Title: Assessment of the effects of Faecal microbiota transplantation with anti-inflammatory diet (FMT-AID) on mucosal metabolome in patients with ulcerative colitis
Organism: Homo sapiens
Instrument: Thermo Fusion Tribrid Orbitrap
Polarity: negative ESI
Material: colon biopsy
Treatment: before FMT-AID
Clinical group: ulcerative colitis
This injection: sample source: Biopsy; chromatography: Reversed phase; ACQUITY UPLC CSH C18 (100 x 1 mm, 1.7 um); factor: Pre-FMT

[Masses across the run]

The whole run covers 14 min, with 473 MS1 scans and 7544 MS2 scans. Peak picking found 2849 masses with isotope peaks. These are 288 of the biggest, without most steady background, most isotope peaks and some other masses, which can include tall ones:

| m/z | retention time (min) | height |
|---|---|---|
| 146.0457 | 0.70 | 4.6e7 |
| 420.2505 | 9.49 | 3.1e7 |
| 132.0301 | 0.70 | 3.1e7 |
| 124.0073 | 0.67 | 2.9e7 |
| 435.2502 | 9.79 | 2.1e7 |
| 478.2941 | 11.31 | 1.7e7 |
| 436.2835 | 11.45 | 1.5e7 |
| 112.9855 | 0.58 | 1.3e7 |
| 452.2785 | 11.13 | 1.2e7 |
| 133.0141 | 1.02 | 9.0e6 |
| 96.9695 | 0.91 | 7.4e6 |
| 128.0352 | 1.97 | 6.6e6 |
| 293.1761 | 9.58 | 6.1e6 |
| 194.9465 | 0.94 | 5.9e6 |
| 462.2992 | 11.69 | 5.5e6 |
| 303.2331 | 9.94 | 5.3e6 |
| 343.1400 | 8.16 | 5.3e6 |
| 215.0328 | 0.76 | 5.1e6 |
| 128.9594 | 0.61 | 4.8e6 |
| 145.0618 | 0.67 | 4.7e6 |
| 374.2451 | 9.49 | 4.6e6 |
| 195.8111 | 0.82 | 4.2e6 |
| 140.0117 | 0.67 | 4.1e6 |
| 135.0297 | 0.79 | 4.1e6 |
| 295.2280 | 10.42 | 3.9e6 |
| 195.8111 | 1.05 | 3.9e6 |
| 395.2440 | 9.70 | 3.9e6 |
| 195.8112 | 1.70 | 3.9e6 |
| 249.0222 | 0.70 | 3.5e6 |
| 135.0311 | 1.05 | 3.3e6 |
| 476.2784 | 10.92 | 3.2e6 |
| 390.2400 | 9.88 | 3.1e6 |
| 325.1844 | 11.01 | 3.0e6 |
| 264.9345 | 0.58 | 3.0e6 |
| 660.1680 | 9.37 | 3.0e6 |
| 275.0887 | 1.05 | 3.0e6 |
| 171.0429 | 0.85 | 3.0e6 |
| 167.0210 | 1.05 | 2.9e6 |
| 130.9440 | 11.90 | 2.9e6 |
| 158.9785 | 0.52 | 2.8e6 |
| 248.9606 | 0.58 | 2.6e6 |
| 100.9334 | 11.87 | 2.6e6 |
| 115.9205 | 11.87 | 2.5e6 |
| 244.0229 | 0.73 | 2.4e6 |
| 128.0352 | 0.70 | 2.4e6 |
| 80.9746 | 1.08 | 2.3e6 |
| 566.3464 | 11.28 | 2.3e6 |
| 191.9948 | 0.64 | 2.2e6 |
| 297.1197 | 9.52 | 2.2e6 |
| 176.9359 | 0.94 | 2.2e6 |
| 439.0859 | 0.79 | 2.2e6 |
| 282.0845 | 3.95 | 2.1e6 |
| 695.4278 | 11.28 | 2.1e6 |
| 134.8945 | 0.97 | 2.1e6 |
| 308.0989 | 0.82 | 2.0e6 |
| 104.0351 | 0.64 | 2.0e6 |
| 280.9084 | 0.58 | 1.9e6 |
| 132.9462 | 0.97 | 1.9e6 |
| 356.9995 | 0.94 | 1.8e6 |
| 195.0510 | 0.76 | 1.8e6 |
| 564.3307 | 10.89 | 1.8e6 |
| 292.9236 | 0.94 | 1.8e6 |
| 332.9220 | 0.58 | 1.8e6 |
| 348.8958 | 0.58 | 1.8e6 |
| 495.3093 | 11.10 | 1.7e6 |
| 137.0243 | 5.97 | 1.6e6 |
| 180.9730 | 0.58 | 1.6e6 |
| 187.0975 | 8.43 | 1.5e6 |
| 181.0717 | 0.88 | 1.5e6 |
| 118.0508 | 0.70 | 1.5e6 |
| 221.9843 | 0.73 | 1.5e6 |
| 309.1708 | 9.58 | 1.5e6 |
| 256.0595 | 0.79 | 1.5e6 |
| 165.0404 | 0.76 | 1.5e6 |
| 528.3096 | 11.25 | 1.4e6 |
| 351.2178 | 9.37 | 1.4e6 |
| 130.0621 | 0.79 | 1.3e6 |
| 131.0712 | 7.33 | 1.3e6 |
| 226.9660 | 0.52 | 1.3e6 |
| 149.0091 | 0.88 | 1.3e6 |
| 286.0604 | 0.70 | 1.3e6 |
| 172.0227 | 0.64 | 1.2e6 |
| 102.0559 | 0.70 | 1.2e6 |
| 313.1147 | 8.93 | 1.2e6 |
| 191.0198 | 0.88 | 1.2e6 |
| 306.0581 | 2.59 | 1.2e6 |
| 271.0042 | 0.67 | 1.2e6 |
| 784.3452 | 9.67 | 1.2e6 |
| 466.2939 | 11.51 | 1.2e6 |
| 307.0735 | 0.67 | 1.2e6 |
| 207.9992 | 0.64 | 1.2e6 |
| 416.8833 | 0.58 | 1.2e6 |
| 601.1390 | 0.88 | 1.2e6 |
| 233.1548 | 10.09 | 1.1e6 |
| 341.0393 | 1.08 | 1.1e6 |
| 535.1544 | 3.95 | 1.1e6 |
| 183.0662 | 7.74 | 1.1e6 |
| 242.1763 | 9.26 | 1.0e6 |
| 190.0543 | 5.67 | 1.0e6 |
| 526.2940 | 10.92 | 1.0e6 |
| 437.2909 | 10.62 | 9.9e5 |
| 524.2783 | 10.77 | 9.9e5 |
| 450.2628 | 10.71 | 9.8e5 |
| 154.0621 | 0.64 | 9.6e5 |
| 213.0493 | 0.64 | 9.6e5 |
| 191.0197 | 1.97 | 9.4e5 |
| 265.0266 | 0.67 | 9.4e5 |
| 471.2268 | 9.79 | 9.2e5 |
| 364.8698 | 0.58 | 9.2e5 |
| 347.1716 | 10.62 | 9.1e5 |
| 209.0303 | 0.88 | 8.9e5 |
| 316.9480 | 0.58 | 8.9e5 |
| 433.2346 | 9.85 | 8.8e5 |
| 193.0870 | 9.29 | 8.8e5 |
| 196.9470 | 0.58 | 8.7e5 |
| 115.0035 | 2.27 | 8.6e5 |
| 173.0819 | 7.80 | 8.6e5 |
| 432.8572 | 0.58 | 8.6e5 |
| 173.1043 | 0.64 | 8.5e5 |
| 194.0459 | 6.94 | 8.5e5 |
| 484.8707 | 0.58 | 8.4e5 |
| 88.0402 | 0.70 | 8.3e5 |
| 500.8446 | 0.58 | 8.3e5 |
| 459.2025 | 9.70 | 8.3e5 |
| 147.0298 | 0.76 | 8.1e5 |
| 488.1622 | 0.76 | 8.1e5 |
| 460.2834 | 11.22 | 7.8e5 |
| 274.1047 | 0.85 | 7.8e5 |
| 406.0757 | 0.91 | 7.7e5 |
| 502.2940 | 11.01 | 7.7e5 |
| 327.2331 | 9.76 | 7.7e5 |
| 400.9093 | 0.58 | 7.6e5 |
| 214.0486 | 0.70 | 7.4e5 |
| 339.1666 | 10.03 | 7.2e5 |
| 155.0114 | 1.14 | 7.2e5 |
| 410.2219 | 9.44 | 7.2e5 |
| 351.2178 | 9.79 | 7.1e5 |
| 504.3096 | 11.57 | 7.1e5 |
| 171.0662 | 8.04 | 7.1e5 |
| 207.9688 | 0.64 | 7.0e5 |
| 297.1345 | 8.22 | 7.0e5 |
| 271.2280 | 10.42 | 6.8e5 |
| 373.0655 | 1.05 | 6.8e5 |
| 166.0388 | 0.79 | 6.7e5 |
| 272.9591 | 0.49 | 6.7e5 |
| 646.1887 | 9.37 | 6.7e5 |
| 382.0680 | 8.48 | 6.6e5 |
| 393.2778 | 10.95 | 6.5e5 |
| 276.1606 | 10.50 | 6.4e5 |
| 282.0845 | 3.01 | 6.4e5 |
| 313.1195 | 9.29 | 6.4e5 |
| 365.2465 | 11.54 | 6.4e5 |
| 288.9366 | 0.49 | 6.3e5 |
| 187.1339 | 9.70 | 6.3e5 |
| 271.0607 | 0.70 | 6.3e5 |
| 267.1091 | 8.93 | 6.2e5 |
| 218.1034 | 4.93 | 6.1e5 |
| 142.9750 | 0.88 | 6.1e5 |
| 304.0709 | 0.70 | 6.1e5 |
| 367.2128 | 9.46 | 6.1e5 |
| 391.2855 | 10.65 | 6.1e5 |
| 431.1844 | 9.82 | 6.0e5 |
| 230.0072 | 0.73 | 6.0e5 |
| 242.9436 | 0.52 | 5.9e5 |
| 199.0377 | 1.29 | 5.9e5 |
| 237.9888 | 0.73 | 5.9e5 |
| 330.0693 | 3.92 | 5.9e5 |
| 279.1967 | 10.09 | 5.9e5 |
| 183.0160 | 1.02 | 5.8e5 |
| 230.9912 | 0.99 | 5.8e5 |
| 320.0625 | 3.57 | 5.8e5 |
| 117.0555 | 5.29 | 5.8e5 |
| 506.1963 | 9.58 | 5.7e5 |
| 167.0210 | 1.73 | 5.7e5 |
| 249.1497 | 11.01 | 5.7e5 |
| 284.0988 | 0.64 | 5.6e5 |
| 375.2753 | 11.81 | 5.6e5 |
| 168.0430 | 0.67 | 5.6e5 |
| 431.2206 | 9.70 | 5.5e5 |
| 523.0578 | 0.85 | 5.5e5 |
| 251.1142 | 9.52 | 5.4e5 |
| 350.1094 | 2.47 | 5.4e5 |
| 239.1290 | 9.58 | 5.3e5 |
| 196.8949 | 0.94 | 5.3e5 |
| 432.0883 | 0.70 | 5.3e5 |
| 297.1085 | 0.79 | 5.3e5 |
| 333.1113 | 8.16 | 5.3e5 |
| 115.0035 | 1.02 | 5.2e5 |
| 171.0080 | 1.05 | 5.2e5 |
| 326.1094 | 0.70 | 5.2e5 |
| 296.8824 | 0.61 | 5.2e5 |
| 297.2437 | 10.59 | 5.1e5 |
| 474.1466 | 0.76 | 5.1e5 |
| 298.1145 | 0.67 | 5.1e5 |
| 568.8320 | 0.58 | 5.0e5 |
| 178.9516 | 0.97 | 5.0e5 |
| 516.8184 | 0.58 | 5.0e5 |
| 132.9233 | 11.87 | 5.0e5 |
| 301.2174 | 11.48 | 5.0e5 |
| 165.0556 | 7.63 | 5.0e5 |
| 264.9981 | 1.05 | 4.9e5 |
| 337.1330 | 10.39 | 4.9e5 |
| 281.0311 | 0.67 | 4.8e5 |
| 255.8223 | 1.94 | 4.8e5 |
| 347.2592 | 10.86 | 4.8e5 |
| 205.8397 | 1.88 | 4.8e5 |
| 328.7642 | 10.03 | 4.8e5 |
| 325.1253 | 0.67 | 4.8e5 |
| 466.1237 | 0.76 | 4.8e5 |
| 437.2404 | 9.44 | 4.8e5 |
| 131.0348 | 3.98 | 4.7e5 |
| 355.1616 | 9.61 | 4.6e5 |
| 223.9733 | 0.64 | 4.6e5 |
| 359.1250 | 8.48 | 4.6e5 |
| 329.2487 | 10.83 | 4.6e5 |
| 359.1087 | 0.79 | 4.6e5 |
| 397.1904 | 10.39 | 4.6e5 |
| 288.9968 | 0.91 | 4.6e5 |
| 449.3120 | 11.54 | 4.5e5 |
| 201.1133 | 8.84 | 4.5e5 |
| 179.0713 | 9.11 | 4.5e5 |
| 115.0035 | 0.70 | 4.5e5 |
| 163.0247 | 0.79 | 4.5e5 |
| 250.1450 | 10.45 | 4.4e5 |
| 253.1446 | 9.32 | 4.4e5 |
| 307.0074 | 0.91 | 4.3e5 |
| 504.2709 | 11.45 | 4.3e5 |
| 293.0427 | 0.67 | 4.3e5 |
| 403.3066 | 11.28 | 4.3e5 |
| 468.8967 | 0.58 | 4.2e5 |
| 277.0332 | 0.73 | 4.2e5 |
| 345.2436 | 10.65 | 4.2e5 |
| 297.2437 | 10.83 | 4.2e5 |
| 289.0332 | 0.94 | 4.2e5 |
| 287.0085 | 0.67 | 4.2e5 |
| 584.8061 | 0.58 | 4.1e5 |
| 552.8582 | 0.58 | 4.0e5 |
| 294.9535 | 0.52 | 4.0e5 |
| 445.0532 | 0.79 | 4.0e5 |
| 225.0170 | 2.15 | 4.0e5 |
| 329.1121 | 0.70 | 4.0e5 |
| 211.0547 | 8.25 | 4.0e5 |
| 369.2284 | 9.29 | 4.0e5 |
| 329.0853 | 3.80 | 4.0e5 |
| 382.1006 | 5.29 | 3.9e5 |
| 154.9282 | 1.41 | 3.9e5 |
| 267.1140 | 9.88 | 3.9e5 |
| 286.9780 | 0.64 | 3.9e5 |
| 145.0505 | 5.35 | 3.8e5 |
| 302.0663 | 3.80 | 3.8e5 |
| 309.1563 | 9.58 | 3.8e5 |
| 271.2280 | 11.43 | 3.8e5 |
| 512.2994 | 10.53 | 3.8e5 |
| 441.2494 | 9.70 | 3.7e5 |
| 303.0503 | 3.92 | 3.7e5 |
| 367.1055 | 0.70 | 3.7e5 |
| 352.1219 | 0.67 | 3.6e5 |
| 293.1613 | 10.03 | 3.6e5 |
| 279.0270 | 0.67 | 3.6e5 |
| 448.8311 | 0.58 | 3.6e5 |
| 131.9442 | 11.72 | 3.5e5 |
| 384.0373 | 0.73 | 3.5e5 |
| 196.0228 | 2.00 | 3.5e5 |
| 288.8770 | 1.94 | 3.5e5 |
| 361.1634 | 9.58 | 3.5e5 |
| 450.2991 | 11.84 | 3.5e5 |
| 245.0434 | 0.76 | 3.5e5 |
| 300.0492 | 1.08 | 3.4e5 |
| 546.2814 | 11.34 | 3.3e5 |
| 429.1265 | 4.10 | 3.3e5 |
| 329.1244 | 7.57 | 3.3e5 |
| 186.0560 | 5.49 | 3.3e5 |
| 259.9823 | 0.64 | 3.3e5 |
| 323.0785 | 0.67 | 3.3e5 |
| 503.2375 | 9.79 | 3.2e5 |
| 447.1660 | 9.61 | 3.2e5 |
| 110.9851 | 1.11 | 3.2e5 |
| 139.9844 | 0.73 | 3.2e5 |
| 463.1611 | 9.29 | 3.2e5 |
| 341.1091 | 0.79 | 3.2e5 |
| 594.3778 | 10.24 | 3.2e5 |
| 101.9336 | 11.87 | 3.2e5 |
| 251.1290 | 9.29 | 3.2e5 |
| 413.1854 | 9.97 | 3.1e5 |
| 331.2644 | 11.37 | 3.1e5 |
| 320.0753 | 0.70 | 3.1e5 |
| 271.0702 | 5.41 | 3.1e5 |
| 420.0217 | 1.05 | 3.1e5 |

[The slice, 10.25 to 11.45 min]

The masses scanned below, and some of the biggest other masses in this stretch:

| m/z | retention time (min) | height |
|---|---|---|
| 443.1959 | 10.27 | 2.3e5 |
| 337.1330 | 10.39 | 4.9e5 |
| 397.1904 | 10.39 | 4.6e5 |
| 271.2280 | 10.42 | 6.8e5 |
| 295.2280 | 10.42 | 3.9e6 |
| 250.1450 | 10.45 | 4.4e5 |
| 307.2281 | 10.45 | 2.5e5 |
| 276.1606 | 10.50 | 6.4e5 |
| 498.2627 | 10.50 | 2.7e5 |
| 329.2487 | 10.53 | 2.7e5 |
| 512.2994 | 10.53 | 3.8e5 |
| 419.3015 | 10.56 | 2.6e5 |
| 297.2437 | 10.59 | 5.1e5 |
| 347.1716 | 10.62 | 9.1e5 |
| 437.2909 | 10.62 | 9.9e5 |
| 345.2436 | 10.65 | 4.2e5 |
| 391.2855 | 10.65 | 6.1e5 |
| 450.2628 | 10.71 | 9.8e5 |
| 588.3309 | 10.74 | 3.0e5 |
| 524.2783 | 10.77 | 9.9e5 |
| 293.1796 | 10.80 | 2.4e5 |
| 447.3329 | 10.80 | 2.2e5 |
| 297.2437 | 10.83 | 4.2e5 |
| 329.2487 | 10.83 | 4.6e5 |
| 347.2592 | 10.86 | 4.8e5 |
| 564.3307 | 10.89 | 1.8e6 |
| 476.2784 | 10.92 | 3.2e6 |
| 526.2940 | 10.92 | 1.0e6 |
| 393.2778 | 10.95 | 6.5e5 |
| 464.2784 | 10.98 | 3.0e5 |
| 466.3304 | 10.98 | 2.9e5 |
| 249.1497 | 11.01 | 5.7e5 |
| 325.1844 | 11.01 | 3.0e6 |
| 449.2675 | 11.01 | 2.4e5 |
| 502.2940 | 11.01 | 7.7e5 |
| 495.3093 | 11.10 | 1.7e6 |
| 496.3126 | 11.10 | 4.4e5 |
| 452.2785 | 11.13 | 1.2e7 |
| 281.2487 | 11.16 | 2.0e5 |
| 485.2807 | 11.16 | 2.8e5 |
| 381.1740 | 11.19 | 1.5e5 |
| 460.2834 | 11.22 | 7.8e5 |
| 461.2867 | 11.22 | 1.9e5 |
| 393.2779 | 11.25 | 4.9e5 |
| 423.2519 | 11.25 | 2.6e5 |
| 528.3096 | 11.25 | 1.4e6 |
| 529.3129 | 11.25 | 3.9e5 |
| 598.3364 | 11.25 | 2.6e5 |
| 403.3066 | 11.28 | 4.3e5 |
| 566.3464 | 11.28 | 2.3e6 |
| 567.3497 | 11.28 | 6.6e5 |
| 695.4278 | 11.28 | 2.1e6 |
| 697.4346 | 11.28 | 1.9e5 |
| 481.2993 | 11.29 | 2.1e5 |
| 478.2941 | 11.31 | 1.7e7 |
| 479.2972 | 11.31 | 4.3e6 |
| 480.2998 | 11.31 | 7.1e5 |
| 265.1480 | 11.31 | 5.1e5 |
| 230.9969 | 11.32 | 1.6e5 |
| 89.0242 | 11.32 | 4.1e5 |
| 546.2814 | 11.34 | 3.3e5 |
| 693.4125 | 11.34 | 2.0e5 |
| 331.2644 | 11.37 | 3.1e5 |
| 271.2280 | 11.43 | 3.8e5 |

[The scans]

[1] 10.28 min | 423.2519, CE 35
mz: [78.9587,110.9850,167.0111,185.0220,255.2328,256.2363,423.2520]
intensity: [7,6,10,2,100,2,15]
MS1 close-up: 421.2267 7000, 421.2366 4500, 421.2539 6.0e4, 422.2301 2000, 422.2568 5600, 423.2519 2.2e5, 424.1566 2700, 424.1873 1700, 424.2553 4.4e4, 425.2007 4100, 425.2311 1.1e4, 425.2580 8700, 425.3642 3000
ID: [M-H]- of C20H41O7P; a weak lead is CCCCCCCCCCCCCCCC(=O)OCC(O)COP(=O)(O)OC or something close to it. Class: Glycerophospholipids.
Peak assignments:
- m/z 78.9587 O3P-
- m/z 110.9850 CH4O4P-
- m/z 167.0111 C4H8O5P-
- m/z 255.2328 C16H31O2- loss of C4H9O5P
- m/z 423.2520 C20H40O7P- precursor

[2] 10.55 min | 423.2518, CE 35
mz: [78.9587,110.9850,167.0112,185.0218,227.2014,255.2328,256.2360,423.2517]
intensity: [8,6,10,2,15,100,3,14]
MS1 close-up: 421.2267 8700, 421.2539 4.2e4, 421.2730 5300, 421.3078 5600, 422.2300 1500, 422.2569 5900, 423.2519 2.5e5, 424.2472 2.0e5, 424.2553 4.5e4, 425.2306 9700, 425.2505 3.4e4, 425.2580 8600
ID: [M-H]- of C20H41O7P; a weak lead is CCCCCCCCCCCCCCCC(=O)OCC(O)COP(=O)(O)OC or something close to it. Class: Glycerophospholipids.
Peak assignments:
- m/z 78.9587 O3P-
- m/z 110.9850 CH4O4P-
- m/z 167.0112 C4H8O5P-
- m/z 227.2014 C14H27O2- loss of C6H13O5P
- m/z 255.2328 C16H31O2- loss of C4H9O5P
- m/z 423.2517 C20H40O7P- precursor

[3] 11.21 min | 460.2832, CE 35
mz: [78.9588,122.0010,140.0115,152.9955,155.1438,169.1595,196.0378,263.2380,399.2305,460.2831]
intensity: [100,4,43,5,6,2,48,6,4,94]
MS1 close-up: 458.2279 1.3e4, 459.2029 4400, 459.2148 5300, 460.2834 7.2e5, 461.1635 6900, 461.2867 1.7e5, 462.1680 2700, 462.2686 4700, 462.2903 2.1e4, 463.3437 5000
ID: Tentatively the lipid LPE O-18:3 (C23H44NO6P, [M-H]-).
Peak assignments:
- m/z 78.9588 O3P-
- m/z 140.0115 C2H7NO4P-
- m/z 152.9955 C3H6O5P-
- m/z 155.1438 C10H19O-
- m/z 196.0378 C5H11NO5P-
- m/z 263.2380 C18H31O- loss of C5H12NO5P
- m/z 399.2305 C21H36O5P- loss of C2H7NO
- m/z 460.2831 C23H43NO6P- precursor

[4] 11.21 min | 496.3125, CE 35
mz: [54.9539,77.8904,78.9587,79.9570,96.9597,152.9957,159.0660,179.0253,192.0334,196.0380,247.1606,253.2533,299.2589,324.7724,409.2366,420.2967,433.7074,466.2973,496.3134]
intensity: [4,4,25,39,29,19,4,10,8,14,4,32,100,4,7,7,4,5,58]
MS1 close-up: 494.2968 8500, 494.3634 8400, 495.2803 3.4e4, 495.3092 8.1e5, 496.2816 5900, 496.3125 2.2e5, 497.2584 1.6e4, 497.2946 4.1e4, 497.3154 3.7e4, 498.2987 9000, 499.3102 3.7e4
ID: Best ion formula, uncertain: C24H48O8P-. The selected precursor is its M+1 isotope peak.

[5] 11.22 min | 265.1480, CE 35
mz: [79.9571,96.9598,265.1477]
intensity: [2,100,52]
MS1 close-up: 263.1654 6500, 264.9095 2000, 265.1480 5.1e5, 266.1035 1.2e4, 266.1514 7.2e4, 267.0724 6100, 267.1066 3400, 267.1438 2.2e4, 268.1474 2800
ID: [M-H]- of C12H26O4S; probably Dodecyl sulfate, CCCCCCCCCCCCOS(=O)(=O)O or a near isomer. Class: Organic sulfuric acids and derivatives.
Peak assignments:
- m/z 96.9598 HO4S- loss of C12H24
- m/z 265.1477 C12H25O4S- precursor

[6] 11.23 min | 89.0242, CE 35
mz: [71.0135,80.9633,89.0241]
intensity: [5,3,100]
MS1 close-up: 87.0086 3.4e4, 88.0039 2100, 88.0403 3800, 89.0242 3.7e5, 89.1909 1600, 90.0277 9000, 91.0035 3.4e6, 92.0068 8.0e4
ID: C3H5O3-; most likely C3H6O3 as [M-H]-. No structure assigned. This scan alone may not settle the call.
Peak assignments:
- m/z 71.0135 C3H3O2- loss of H2O
- m/z 89.0241 C3H5O3- precursor

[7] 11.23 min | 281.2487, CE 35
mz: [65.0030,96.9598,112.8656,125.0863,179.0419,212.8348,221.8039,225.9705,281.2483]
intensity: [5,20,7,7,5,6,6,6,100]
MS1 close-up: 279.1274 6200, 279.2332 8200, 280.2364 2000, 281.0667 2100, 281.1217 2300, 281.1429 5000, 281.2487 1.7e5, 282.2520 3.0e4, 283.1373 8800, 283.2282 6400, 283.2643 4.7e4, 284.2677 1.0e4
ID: Best ion formula, uncertain: C18H33O2-. Possibly formed in the source.

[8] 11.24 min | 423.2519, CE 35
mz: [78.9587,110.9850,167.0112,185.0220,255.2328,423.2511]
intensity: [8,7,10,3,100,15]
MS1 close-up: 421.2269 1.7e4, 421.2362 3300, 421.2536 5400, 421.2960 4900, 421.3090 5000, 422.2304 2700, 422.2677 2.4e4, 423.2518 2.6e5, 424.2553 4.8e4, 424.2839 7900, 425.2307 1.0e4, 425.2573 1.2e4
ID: [M-H]- of C20H41O7P; a weak lead is CCCCCCCCCCCCCCCC(=O)OCC(O)COP(=O)(O)OC or something close to it. Class: Glycerophospholipids.
Peak assignments:
- m/z 78.9587 O3P-
- m/z 110.9850 CH4O4P-
- m/z 167.0112 C4H8O5P-
- m/z 255.2328 C16H31O2- loss of C4H9O5P
- m/z 423.2511 C20H40O7P- precursor

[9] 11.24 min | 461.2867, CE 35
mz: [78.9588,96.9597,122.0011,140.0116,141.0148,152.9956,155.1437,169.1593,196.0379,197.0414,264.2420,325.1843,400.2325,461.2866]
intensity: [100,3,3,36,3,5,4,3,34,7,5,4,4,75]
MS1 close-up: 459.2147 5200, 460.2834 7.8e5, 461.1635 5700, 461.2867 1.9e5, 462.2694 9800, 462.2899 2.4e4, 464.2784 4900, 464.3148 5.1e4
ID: Tentatively the lipid LPE O-18:3 (C23H44NO6P, [M-H]-). The selected precursor is its M+1 isotope peak.

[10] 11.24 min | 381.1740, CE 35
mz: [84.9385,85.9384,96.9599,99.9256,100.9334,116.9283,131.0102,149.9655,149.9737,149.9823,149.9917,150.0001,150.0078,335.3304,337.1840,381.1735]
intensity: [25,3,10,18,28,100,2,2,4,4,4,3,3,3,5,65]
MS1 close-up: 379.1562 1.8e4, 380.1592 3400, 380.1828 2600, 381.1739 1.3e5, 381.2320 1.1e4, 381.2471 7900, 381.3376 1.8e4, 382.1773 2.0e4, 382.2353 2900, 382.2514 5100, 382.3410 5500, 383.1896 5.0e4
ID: Likely chromium adduct ion: CrC18H33O5-.

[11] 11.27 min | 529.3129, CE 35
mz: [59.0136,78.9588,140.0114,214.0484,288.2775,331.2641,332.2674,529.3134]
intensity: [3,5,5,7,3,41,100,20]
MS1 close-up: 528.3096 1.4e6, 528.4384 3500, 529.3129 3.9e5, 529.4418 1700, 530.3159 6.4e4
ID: Best ion formula, uncertain: C27H47NO7P-. The selected precursor is its M+1 isotope peak.

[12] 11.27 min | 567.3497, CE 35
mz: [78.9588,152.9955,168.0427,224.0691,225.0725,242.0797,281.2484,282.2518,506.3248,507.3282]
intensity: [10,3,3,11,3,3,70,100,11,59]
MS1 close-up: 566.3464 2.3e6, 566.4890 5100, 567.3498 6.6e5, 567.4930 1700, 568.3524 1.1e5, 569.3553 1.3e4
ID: Composition C27H53NO9P-; not identified further. The selected precursor is its M+1 isotope peak.

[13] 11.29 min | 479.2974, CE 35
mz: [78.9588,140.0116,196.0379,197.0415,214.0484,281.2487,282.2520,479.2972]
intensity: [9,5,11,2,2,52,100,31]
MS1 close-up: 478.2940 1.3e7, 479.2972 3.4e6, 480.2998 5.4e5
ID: Composition C23H45NO7P-; not identified further. The selected precursor is its M+1 isotope peak.

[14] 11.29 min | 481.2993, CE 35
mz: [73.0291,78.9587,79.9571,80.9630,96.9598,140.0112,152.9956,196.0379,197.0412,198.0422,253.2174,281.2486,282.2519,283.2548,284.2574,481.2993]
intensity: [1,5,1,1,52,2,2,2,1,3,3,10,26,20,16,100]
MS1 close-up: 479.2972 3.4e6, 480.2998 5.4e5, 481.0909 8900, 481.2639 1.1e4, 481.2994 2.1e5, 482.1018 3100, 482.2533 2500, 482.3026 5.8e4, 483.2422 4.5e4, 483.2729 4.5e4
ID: C27H45O5S-; most likely C27H46O5S as [M-H]-. No structure assigned. Class: Steroids and steroid derivatives.
Possible structures for C27H46O5S [M-H]- (probability):
- larsucosterol, CC(CCCC(C)(C)O)C1CCC2C3CC=C4CC(OS(=O)(=O)O)CCC4(C)C3CCC12C 0.34
- CC(C)CCCC(C)C1CCC2C3CC4OC45CC(OS(=O)(=O)O)CCC5(C)C3CCC12C 0.07
- hydroxycholesterol 24-sulfate, CC(C)C(CCC(C)C1CCC2C3CC=C4CC(O)CCC4(C)C3CCC12C)OS(=O)(=O)O 0.07
- not listed 0.52
Peak assignments:
- m/z 96.9598 HO4S-
- m/z 253.2174 C16H29O2-
- m/z 281.2486 C18H33O2-
- m/z 481.2993 C27H45O5S- precursor

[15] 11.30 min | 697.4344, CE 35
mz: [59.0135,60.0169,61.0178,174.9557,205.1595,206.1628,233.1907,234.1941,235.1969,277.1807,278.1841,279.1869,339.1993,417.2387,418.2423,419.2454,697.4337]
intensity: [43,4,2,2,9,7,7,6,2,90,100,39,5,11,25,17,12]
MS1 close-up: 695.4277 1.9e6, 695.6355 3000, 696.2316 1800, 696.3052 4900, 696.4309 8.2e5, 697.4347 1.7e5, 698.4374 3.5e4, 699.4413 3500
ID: Best ion formula, uncertain: C40H59N2O8-. The selected precursor is its M+2 isotope peak.

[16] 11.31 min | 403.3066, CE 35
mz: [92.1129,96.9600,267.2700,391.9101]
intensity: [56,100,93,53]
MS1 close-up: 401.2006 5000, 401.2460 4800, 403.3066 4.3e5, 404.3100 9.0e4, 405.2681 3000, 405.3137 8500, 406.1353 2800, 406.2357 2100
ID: Composition C22H43O6-; not identified further.

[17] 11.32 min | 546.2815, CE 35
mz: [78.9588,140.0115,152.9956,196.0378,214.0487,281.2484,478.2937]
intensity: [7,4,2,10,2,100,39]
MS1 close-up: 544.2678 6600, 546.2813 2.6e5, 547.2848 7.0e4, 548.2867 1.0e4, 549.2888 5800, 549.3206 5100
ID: Tentatively the lipid LPE 18:1 (C23H46NO7P, [M-H+HCOONa]-). This ion alone may not settle the call.
Peak assignments:
- m/z 78.9588 O3P-
- m/z 281.2484 C18H33O2-
- m/z 478.2937 C23H45NO7P- loss of CHNaO2

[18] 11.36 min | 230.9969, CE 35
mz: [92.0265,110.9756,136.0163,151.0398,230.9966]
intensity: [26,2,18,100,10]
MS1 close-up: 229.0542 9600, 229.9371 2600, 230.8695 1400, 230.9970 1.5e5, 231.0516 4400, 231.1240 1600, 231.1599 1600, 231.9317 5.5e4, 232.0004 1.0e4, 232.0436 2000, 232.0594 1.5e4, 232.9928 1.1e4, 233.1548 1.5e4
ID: C8H7O6S-; most likely C8H8O6S as [M-H]-. No structure assigned.
Possible structures for C8H8O6S [M-H]- (probability):
- methyl-4-hydroxybenzoate O-sulfate, COC(=O)c1ccc(OS(=O)(=O)O)cc1 0.49
- Vanillin-4-sulfate, COc1cc(C=O)ccc1OS(=O)(=O)O 0.04
- COC(=O)c1cccc(OS(=O)(=O)O)c1 (in silico) 0.03
- not listed 0.44
Peak assignments:
- m/z 92.0265 C6H4O-•
- m/z 136.0163 C7H4O3-•
- m/z 151.0398 C8H7O3- loss of SO3
- m/z 230.9966 C8H7O6S- precursor

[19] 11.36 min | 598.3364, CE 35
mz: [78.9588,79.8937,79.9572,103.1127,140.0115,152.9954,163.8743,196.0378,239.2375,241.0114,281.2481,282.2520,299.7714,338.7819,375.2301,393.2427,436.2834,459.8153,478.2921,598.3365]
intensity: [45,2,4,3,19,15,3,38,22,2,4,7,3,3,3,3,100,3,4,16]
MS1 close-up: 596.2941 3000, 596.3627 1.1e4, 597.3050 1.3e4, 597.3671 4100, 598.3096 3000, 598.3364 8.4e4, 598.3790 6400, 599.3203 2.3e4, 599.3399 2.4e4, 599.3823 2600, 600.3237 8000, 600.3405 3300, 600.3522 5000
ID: Precursor ion composition C27H53NO11P-; no structure assigned.
Peak assignments:
- m/z 78.9588 O3P-
- m/z 140.0115 C2H7NO4P-
- m/z 152.9954 C3H6O5P-
- m/z 196.0378 C5H11NO5P-
- m/z 239.2375 C16H31O-
- m/z 281.2481 C18H33O2-
- m/z 436.2834 C21H43NO6P- loss of C6H10O5
- m/z 598.3365 C27H53NO11P- precursor

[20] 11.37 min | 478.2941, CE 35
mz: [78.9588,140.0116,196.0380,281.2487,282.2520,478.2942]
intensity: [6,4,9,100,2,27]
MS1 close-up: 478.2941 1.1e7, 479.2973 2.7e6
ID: Comes out with scan 17, and together they fit one molecule, C23H46NO7P, as [M-H+HCOONa]- there and [M-H]- here. lysophosphatidylethanolamine; LPE 18:1; C23H46NO7P; [M-H]-.
Peak assignments:
- m/z 78.9588 O3P-
- m/z 196.0380 C5H11NO5P-
- m/z 281.2487 C18H33O2- loss of C5H12NO5P
- m/z 478.2942 C23H45NO7P- precursor

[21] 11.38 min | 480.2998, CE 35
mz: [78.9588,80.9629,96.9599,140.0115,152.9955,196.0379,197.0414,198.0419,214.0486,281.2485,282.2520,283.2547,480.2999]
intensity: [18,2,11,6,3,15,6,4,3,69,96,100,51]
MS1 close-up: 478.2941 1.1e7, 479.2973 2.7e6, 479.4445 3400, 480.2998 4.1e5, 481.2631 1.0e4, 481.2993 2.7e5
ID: Tentatively the lipid LPE 18:1 (C23H46NO7P, [M-H]-). The selected precursor is its M+2 isotope peak.

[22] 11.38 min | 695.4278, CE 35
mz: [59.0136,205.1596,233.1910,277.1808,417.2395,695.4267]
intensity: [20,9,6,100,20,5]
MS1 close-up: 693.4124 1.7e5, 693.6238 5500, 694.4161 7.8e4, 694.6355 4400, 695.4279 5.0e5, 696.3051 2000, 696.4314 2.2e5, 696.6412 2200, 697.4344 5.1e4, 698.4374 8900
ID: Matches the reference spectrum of Antioxidant 697. Formula C40H60N2O8, ion [M-H]-, structure CC(C)(C)c1cc(CCC(=O)OCCNC(=O)C(=O)NCCOC(=O)CCc2cc(C(C)(C)C)c(O)c(C(C)(C)C)c2)cc(C(C)(C)C)c1O.
Peak assignments:
- m/z 59.0136 C2H3O2- acetate or sugar cross-ring ion
- m/z 205.1596 C14H21O- (piece *c1cc(C(C)(C)C)c(O)c(C(C)(C)C)c1)
- m/z 233.1910 C16H25O- (piece *CCc1cc(C(C)(C)C)c(O)c(C(C)(C)C)c1)
- m/z 277.1808 C17H25O3- (piece *OC(=O)CCc1cc(C(C)(C)C)c(O)c(C(C)(C)C)c1)
- m/z 417.2395 C23H33N2O5-
- m/z 695.4267 C40H59N2O8- precursor

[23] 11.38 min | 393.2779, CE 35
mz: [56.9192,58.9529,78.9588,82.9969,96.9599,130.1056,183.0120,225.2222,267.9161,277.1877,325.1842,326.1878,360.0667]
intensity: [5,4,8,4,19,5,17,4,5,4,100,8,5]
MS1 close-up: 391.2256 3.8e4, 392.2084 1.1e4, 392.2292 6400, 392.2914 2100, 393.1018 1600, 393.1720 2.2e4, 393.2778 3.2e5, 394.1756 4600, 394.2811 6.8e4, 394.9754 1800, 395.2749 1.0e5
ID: Best ion formula, uncertain: C20H42O5P-. This ion alone may not settle the call. Much of the strong signal is not assigned to this ion.

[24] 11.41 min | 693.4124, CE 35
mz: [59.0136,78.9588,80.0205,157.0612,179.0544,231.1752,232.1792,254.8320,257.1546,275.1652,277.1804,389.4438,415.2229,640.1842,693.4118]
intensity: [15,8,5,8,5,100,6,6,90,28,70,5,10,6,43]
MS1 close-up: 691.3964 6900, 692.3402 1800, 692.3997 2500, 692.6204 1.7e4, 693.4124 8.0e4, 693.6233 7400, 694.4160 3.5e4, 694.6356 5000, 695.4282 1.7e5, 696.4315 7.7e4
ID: C40H57N2O8-; most likely C40H58N2O8 as [M-H]-. No structure assigned. Class: Carboxylic acids and derivatives.
Possible structures for C40H58N2O8 [M-H]- (probability):
- CC(C)(C)c1cc(C=CC(=O)OCCNC(=O)C(=O)NCCOC(=O)CCc2cc(C(C)(C)C)c(O)c(C(C)(C)C)c2)cc(C(C)(C)C)c1O (in silico) 0.22
- not listed 0.78
Peak assignments:
- m/z 59.0136 C2H3O2-
- m/z 157.0612 C6H9N2O3-
- m/z 231.1752 C16H23O-
- m/z 257.1546 C17H21O2-
- m/z 275.1652 C17H23O3-
- m/z 277.1804 C17H25O3-
- m/z 415.2229 C23H31N2O5-
- m/z 693.4118 C40H57N2O8- precursor

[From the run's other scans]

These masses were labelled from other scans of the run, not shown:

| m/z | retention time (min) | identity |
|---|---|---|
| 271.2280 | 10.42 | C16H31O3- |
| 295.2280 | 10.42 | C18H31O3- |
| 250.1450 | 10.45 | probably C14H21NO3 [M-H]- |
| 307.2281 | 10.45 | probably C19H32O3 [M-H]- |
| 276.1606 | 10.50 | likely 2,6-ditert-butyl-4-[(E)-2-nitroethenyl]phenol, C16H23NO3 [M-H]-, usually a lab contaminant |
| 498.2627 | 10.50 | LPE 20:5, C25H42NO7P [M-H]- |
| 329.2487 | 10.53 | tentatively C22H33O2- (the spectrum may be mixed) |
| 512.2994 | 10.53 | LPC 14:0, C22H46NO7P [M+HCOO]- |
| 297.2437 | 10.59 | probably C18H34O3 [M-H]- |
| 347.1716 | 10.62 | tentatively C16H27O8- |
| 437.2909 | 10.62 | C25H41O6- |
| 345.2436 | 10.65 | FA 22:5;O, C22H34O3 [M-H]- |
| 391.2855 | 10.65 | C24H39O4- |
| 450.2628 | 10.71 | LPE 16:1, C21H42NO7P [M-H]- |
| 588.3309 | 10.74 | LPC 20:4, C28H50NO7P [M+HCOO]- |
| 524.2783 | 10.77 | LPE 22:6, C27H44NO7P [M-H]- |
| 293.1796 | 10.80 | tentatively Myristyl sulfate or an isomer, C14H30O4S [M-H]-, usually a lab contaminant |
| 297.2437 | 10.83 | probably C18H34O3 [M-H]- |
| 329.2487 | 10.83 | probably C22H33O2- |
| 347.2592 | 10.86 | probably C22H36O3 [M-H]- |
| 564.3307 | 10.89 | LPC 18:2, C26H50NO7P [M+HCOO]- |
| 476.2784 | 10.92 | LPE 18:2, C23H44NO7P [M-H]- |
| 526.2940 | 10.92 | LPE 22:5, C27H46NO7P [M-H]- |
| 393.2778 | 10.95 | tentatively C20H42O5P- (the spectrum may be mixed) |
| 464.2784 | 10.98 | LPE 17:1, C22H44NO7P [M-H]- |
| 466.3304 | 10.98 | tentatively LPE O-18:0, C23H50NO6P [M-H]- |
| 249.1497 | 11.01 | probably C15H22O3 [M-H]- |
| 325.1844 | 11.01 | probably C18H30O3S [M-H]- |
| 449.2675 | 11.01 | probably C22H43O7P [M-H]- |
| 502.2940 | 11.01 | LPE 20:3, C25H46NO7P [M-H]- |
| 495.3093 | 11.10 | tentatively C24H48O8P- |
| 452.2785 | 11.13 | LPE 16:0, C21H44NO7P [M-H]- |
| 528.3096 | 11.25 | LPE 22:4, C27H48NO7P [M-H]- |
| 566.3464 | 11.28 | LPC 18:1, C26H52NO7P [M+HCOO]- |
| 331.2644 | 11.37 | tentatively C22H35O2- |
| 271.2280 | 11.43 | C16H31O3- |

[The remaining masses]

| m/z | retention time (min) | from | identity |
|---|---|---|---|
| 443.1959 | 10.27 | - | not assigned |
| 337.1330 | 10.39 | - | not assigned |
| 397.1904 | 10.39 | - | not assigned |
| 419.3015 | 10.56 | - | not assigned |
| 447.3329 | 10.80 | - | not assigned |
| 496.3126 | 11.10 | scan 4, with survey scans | probably an isotope peak of 495.3093 |
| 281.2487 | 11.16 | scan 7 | tentatively C18H33O2- |
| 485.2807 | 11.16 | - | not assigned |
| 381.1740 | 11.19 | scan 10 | probably a chromium adduct ion |
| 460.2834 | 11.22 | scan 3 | tentatively LPE O-18:3, C23H44NO6P [M-H]- |
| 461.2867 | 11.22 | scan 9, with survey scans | probably an isotope peak of 460.2834 |
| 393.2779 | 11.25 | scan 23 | tentatively C20H42O5P- (the spectrum may be mixed) |
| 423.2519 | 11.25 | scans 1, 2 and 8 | tentatively CCCCCCCCCCCCCCCC(=O)OCC(O)COP(=O)(O)OC or an isomer, C20H41O7P [M-H]- |
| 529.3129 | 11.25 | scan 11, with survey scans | probably an isotope peak of 528.3096 |
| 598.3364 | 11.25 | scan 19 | C27H53NO11P- |
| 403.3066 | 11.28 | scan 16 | probably C22H43O6- |
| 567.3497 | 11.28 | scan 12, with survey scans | probably an isotope peak of 566.3464 |
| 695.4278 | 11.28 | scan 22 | putatively Antioxidant 697, C40H60N2O8 [M-H]-, usually a lab contaminant |
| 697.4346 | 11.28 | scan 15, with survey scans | probably an isotope peak of 695.4278 |
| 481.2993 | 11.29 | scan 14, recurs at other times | probably C27H46O5S [M-H]- (perhaps background, or a peak's tail) |
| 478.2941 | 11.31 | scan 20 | LPE 18:1, C23H46NO7P [M-H]- |
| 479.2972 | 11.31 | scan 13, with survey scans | probably an isotope peak of 478.2941 |
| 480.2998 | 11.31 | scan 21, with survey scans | probably an isotope peak of 478.2941 |
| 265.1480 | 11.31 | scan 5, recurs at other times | likely Dodecyl sulfate or an isomer, C12H26O4S [M-H]-, usually a lab contaminant (perhaps background, or a peak's tail) |
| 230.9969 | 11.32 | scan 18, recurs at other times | probably C8H8O6S [M-H]- (perhaps background, or a peak's tail) |
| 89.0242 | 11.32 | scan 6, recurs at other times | probably C3H6O3 [M-H]- (perhaps background, or a peak's tail) |
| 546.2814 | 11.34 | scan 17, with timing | probably [M-H+HCOONa]- of the molecule that gives 478.2941 (LPE 18:1) |
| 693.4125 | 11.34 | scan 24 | probably C40H58N2O8 [M-H]- |

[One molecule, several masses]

- At 11.31 min, 2 masses probably come from one molecule, LPE 18:1 (C23H46NO7P): 478.2941 [M-H]- and 546.2814 [M-H+HCOONa]-.